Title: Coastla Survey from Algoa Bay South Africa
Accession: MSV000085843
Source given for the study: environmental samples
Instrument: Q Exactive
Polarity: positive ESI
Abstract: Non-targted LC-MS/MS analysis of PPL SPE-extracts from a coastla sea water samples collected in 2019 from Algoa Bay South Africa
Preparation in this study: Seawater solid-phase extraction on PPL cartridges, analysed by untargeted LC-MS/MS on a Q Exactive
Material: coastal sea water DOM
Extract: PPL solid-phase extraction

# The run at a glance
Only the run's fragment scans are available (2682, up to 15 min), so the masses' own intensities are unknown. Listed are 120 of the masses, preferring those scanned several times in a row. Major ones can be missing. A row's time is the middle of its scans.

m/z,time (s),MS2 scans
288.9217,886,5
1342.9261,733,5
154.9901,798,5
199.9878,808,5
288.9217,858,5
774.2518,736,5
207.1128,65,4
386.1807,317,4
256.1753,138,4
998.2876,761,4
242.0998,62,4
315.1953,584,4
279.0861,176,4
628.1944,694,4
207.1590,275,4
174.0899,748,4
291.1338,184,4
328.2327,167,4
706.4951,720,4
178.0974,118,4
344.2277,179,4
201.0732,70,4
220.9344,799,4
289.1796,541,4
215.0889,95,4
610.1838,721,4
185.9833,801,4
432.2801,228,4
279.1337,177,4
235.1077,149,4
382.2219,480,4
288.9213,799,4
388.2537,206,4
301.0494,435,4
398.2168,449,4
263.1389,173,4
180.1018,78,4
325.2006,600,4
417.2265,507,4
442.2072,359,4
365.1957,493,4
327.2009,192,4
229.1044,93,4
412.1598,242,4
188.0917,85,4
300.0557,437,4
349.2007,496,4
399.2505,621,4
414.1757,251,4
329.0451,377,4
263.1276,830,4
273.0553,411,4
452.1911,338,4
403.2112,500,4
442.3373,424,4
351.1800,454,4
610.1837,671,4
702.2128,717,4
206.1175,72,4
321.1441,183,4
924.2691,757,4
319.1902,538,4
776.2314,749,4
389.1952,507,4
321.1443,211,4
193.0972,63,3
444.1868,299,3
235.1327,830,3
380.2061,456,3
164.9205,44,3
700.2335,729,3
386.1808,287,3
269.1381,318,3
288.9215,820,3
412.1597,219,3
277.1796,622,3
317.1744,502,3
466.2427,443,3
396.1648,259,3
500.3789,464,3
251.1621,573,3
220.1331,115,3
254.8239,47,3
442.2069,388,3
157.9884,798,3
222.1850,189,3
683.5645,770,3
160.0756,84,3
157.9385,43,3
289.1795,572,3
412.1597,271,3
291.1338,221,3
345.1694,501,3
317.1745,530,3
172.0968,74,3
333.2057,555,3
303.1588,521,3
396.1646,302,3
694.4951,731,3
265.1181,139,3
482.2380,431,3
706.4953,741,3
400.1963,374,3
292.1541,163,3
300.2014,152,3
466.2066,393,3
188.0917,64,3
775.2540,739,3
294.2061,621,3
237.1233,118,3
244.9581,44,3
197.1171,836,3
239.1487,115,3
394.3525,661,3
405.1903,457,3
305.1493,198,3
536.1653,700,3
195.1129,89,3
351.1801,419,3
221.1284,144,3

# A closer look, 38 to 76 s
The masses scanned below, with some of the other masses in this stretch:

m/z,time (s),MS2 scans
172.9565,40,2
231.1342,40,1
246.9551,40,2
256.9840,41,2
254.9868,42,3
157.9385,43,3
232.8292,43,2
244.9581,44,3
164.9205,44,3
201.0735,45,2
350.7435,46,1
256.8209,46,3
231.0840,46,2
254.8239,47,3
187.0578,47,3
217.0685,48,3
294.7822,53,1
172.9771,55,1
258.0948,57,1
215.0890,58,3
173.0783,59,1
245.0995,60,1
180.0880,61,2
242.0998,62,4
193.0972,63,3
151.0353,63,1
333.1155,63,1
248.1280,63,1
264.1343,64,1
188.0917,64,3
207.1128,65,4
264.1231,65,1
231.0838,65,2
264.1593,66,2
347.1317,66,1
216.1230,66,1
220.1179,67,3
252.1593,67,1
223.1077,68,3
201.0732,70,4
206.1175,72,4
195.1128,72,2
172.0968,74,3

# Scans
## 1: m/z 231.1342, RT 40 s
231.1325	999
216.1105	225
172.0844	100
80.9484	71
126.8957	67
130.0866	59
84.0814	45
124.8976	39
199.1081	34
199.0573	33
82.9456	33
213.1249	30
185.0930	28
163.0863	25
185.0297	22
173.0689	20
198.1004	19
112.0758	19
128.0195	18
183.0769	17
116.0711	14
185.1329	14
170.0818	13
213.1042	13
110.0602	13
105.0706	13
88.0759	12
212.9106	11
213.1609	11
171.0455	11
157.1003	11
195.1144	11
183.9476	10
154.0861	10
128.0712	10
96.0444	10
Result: Precursor loses H2O to 213.1249, CH4O to 199.1081, C2H6O to 185.0930. By mass alone: 130.0866 C6H12NO2+, 116.0711 C5H10NO2+, 112.0758 C6H10NO+, 110.0602 C6H8NO+, 88.0759 C4H10NO+. No formula scored well. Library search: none.

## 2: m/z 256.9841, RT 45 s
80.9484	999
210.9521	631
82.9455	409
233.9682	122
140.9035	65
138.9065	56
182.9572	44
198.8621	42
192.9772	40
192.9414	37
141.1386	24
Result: Reads as inorganic or metal-containing ion. (p = 0.80)

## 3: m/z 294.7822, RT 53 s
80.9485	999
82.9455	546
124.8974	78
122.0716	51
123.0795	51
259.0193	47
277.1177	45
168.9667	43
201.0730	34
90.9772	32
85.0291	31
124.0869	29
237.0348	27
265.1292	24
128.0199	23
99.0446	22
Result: Reads as inorganic or metal-containing ion. (p = 0.80)

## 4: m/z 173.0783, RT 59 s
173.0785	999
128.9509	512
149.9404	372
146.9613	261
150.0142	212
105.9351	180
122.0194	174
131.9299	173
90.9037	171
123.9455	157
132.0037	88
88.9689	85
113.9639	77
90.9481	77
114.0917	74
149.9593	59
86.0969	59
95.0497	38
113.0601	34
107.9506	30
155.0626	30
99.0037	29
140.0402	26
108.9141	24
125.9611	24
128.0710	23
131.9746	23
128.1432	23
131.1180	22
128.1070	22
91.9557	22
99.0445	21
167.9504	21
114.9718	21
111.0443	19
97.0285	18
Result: No formula scored well. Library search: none.

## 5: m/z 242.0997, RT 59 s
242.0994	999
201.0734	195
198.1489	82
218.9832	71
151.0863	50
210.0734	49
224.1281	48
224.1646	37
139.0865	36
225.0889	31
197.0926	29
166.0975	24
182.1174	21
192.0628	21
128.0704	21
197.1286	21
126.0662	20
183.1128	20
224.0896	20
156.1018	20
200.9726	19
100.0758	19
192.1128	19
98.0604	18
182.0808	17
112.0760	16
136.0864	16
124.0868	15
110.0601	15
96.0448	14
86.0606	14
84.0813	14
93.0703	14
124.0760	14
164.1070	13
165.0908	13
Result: Tentative composition C9H17NNaO5+. This ion alone may not settle the call.

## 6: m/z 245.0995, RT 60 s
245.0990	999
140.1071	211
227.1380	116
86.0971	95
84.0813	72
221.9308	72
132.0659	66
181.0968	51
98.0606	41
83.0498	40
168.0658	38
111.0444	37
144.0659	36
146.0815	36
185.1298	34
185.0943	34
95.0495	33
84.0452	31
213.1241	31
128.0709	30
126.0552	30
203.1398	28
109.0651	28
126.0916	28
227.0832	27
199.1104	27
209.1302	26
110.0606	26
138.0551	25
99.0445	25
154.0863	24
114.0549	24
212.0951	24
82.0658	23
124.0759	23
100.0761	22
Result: By mass alone: 168.0658 C8H10NO3+, 154.0863 C8H12NO2+, 140.1071 C8H14NO+, 138.0551 C7H8NO2+, 128.0709 C6H10NO2+, 126.0916 C7H12NO+, 126.0552 C6H8NO2+, 124.0759 C7H10NO+, 114.0549 C5H8NO2+, 109.0651 C7H9O+, 100.0761 C5H10NO+, 95.0495 C6H7O+. No formula scored well. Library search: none.

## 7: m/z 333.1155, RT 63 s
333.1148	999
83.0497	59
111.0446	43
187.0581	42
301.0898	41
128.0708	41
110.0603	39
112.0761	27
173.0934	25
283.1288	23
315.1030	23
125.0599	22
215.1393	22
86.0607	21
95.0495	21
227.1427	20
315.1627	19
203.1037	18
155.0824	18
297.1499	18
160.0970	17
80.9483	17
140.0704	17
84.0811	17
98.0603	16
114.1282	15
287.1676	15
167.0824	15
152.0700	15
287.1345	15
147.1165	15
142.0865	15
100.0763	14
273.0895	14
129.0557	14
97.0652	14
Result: Precursor loses CH4O to 301.0898, C6H10O4 to 187.0581. By mass alone: 160.0970 C7H14NO3+, 147.1165 C11H15+, 142.0865 C7H12NO2+, 140.0704 C7H10NO2+, 128.0708 C6H10NO2+, 125.0599 C7H9O2+, 114.1282 C7H16N+, 112.0761 C6H10NO+, 110.0603 C6H8NO+, 98.0603 C5H8NO+, 97.0652 C6H9O+, 95.0495 C6H7O+, 84.0811 C5H10N+. Possible markers: 84.0811 (lysine or pipecolate immonium). No formula scored well. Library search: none.

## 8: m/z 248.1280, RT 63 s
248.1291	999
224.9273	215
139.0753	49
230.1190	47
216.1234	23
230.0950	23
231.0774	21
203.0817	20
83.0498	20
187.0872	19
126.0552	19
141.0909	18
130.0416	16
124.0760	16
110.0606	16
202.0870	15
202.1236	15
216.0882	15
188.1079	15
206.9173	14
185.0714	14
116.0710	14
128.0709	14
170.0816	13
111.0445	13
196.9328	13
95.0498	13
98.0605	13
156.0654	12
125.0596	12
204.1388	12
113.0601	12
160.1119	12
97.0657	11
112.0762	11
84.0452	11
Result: Tentative composition C14H18NO3+.

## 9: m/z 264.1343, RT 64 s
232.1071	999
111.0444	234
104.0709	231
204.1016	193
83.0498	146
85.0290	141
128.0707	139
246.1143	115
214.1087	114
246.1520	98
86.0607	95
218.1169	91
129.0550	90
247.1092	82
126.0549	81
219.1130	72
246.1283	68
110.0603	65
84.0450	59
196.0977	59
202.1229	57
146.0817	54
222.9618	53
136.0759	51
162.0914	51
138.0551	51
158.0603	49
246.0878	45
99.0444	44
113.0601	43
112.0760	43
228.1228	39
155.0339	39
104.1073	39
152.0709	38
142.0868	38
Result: By mass alone: 138.0551 C7H8NO2+, 136.0759 C8H10NO+, 129.0550 C6H9O3+, 128.0707 C6H10NO2+, 126.0549 C6H8NO2+, 111.0444 C6H7O2+, 110.0603 C6H8NO+, 104.0709 C4H10NO2+. No formula scored well. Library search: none.

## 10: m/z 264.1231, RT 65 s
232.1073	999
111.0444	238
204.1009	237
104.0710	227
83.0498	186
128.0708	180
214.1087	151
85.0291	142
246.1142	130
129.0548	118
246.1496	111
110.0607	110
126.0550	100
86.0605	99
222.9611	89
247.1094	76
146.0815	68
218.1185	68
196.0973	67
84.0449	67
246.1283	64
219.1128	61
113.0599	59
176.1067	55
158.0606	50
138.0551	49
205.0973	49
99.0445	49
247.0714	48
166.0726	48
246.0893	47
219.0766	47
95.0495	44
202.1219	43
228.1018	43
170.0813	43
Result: By mass alone: 146.0815 C6H12NO3+, 129.0548 C6H9O3+, 128.0708 C6H10NO2+, 126.0550 C6H8NO2+, 113.0599 C6H9O2+, 111.0444 C6H7O2+, 104.0710 C4H10NO2+, 86.0605 C4H8NO+. No formula scored well. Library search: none.

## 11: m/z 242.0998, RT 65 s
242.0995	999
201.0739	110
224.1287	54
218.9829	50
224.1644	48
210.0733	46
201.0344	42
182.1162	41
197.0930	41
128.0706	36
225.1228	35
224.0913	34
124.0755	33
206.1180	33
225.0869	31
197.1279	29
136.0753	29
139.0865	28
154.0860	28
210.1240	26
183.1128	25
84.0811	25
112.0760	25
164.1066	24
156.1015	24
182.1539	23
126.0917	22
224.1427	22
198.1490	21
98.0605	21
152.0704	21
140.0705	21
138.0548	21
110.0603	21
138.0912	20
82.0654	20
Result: Tentative composition C9H17NNaO5+. This ion alone may not settle the call.

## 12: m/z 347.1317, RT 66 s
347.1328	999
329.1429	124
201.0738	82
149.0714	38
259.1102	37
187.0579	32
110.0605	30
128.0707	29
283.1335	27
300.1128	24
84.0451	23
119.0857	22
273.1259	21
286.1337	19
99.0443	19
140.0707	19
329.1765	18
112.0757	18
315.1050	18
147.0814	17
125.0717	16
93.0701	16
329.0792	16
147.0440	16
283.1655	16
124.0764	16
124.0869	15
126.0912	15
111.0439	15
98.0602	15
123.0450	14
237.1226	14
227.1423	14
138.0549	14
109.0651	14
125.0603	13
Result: Precursor loses CH4O to 315.1050, C6H10O4 to 201.0738. By mass alone: 140.0707 C7H10NO2+, 138.0549 C7H8NO2+, 128.0707 C6H10NO2+, 126.0912 C7H12NO+, 124.0869 C6H10N3+, 119.0857 C9H11+, 112.0757 C6H10NO+, 111.0439 C6H7O2+, 110.0605 C6H8NO+, 109.0651 C7H9O+, 99.0443 C5H7O2+, 98.0602 C5H8NO+, 93.0701 C7H9+. No formula scored well. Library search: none.

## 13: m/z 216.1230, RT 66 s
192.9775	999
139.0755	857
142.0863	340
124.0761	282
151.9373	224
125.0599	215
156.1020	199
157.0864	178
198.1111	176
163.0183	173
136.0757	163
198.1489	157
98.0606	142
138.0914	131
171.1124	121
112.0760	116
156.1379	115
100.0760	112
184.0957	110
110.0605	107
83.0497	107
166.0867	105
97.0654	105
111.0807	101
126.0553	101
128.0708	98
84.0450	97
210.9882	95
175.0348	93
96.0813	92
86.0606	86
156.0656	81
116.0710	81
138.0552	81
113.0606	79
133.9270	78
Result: Precursor loses C2H4O2 to 156.1020, C3H9NO2 to 125.0599. By mass alone: 171.1124 C8H15N2O2+, 156.1379 C9H18NO+, 156.1020 C8H14NO2+, 156.0656 C7H10NO3+, 142.0863 C7H12NO2+, 139.0755 C8H11O2+, 138.0914 C8H12NO+, 128.0708 C6H10NO2+, 126.0553 C6H8NO2+, 125.0599 C7H9O2+, 124.0761 C7H10NO+, 116.0710 C5H10NO2+, 112.0760 C6H10NO+, 111.0807 C7H11O+, 110.0605 C6H8NO+, 100.0760 C5H10NO+. No formula scored well. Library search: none.

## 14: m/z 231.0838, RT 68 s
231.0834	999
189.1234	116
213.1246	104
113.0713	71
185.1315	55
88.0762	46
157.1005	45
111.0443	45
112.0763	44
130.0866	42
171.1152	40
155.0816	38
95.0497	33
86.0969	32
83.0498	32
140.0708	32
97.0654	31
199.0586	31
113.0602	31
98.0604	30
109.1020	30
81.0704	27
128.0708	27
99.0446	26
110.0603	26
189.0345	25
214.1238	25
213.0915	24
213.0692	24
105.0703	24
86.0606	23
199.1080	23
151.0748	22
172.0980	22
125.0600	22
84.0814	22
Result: Precursor loses CH4O to 199.0586. By mass alone: 155.0816 C7H11N2O2+, 140.0708 C7H10NO2+, 128.0708 C6H10NO2+, 113.0713 C5H9N2O+, 110.0603 C6H8NO+, 105.0703 C8H9+, 98.0604 C5H8NO+, 88.0762 C4H10NO+, 81.0704 C6H9+. No formula scored well. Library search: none.

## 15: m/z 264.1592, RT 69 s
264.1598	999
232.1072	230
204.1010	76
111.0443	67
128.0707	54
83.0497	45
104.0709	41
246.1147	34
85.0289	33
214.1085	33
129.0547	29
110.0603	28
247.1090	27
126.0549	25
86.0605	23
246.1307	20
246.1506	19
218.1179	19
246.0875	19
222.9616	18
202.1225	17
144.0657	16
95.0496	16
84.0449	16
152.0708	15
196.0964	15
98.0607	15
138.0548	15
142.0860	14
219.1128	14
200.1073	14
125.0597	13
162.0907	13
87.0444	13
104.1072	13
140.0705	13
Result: Tentative composition C15H22NO3+. (p = 0.85).
Peaks: 264.1598 precursor | 218.1179 C13H16NO2+ (C2H6O lost) | 204.1010 C12H14NO2+ (C3H8O lost) | 202.1225 C13H16NO+ (C2H6O2 lost) | 200.1073 C13H14NO+ | 196.0964 C10H14NO3+ (C5H8 lost) | 162.0907 C10H12NO+ (C5H10O2 lost) | 152.0708 C8H10NO2+ (C7H12O lost) | 144.0657 C6H10NO3+ (C9H12 lost) | 142.0860 C7H12NO2+ (C8H10O lost) | 140.0705 C7H10NO2+ (C8H12O lost) | 138.0548 C7H8NO2+ (C8H14O lost) | 129.0547 C6H9O3+ (C9H13N lost) | 128.0707 C6H10NO2+ (C9H12O lost) | 126.0549 C6H8NO2+ (C9H14O lost) | 125.0597 C7H9O2+ (C8H13NO lost) | 111.0443 C6H7O2+ (C9H15NO lost) | 110.0603 C6H8NO+ (C9H14O2 lost) | 104.1072 C5H14NO+ (C10H8O2 lost) | 104.0709 C4H10NO2+ (C11H12O lost) | 98.0607 C5H8NO+ (C10H14O2 lost) | 95.0496 C6H7O+ (C9H15NO2 lost) | 87.0444 C4H7O2+ (C11H15NO lost) | 86.0605 C4H8NO+ (C11H14O2 lost) | 85.0289 C4H5O2+ (C11H17NO lost) | 84.0449 C4H6NO+ (C11H16O2 lost) | 83.0497 C5H7O+ (C10H15NO2 lost)

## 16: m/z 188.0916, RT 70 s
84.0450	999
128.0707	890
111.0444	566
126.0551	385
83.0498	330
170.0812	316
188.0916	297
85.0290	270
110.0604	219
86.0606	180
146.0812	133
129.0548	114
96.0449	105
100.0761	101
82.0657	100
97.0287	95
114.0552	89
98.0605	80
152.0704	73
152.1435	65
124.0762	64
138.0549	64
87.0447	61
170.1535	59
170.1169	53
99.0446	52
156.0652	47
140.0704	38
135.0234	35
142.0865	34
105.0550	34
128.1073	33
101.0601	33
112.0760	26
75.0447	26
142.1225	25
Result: The ion is C8H14NO4+. Possibly formed in the source. (p = 1.00).
Peaks: 188.0916 precursor | 170.0812 C8H12NO3+ (H2O lost) | 156.0652 C7H10NO3+ (CH4O lost) | 152.0704 C8H10NO2+ (2 H2O lost) | 146.0812 C6H12NO3+ (C2H2O lost) | 138.0549 C7H8NO2+ | 129.0548 C6H9O3+ (C2H5NO lost) | 128.0707 C6H10NO2+ (C2H4O2 lost) | 126.0551 C6H8NO2+ (C2H6O2 lost) | 124.0762 C7H10NO+ (CH2O2 + H2O lost) | 114.0552 C5H8NO2+ (C3H6O2 lost) | 111.0444 C6H7O2+ (C2H7NO2 lost) | 110.0604 C6H8NO+ (C2H6O3 lost) | 100.0761 C5H10NO+ (C3H4O3 lost) | 99.0446 C5H7O2+ (C3H7NO2 lost) | 98.0605 C5H8NO+ (C3H6O3 lost) | 97.0287 C5H5O2+ (C3H9NO2 lost) | 96.0449 C5H6NO+ (C3H8O3 lost) | 87.0447 C4H7O2+ (C4H7NO2 lost) | 86.0606 C4H8NO+ (C4H6O3 lost) | 85.0290 C4H5O2+ (C4H9NO2 lost) | 84.0450 C4H6NO+ (C4H8O3 lost) | 83.0498 C5H7O+ (C3H7NO3 lost) | 82.0657 C5H8N+ (C3H6O4 lost)

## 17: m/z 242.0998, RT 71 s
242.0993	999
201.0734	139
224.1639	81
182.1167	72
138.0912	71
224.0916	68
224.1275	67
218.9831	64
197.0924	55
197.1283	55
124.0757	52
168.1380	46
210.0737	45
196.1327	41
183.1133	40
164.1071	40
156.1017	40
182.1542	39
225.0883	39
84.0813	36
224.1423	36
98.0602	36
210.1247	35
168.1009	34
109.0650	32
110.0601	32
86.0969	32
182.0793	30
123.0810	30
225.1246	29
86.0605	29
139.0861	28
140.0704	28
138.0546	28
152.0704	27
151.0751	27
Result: Tentative composition C9H17NNaO5+. This ion alone may not settle the call.

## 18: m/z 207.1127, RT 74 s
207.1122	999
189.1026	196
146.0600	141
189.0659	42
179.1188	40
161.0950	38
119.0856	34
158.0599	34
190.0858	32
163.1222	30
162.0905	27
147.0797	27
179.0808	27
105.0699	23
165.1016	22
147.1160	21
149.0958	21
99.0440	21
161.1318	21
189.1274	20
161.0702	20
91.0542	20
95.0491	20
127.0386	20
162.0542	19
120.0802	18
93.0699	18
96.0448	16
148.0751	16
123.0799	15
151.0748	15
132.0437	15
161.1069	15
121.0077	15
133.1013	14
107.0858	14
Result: C11H15N2O2+; most likely C11H14N2O2 as [M+H]+. No structure assigned. (p = 0.73).
Peaks: 207.1122 precursor | 190.0858 C11H12NO2+ (NH3 lost) | 189.1026 C11H13N2O+ (H2O lost) | 179.1188 C10H15N2O+ (CO lost) | 179.0808 C9H11N2O2+ (C2H4 lost) | 165.1016 C9H13N2O+ (C2H2O lost) | 163.1222 C10H15N2+ (CO2 lost) | 162.0905 C10H12NO+ (CH3NO lost) | 162.0542 C9H8NO2+ (C2H7N lost) | 161.0702 C9H9N2O+ (C2H6O lost) | 158.0599 C10H8NO+ | 151.0748 C9H11O2+ (C2H4N2 lost) | 148.0751 C9H10NO+ (C2H5NO lost) | 147.0797 C10H11O+ (CH4N2O lost) | 146.0600 C9H8NO+ (C2H7NO lost) | 132.0437 C8H6NO+ (C3H9NO lost) | 120.0802 C8H10N+ (C3H5NO2 lost) | 119.0856 C9H11+ (C2H4N2O2 lost) | 107.0858 C8H11+ (C3H4N2O2 lost) | 105.0699 C8H9+ (C3H6N2O2 lost) | 99.0440 C5H7O2+ (C6H8N2 lost) | 96.0448 C5H6NO+ (C6H9NO lost) | 95.0491 C6H7O+ (C5H8N2O lost) | 93.0699 C7H9+ (C4H6N2O2 lost) | 91.0542 C7H7+ (C4H8N2O2 lost)

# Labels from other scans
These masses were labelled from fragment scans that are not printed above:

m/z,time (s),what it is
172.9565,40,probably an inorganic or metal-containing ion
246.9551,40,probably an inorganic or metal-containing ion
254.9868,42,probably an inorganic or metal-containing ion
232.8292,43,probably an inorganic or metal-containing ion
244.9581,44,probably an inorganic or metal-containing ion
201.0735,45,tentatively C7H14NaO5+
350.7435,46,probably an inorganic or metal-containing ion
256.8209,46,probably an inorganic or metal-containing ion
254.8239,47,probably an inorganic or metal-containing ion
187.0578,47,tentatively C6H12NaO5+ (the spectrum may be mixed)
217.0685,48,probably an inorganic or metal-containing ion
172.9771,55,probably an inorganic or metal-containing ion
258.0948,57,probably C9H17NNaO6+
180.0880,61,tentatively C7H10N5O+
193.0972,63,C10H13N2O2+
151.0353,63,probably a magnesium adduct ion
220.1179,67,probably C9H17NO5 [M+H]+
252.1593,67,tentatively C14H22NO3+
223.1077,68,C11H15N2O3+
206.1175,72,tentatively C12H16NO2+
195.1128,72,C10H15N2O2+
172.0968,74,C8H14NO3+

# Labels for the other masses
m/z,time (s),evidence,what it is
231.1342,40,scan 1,unassigned
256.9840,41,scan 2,probably an inorganic or metal-containing ion
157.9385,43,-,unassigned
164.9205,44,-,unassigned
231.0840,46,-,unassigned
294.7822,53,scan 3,probably an inorganic or metal-containing ion
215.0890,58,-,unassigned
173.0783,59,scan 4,unassigned
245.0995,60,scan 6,unassigned
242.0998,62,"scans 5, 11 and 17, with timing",probably [M+Na]+ of the molecule that gives 220.1179 (C9H17NO5)
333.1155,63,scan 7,unassigned
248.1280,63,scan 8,tentatively C14H18NO3+
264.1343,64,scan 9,unassigned
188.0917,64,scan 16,C8H14NO4+
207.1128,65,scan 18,probably C11H14N2O2 [M+H]+
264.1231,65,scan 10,unassigned
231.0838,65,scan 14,unassigned
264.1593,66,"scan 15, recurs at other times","tentatively C15H22NO3+ (perhaps background, or a peak's tail)"
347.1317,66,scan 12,unassigned
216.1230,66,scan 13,unassigned
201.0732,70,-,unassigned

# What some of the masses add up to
- At 67 s, 2 masses probably come from one molecule, C9H17NO5: 220.1179 [M+H]+ and 242.0998 [M+Na]+.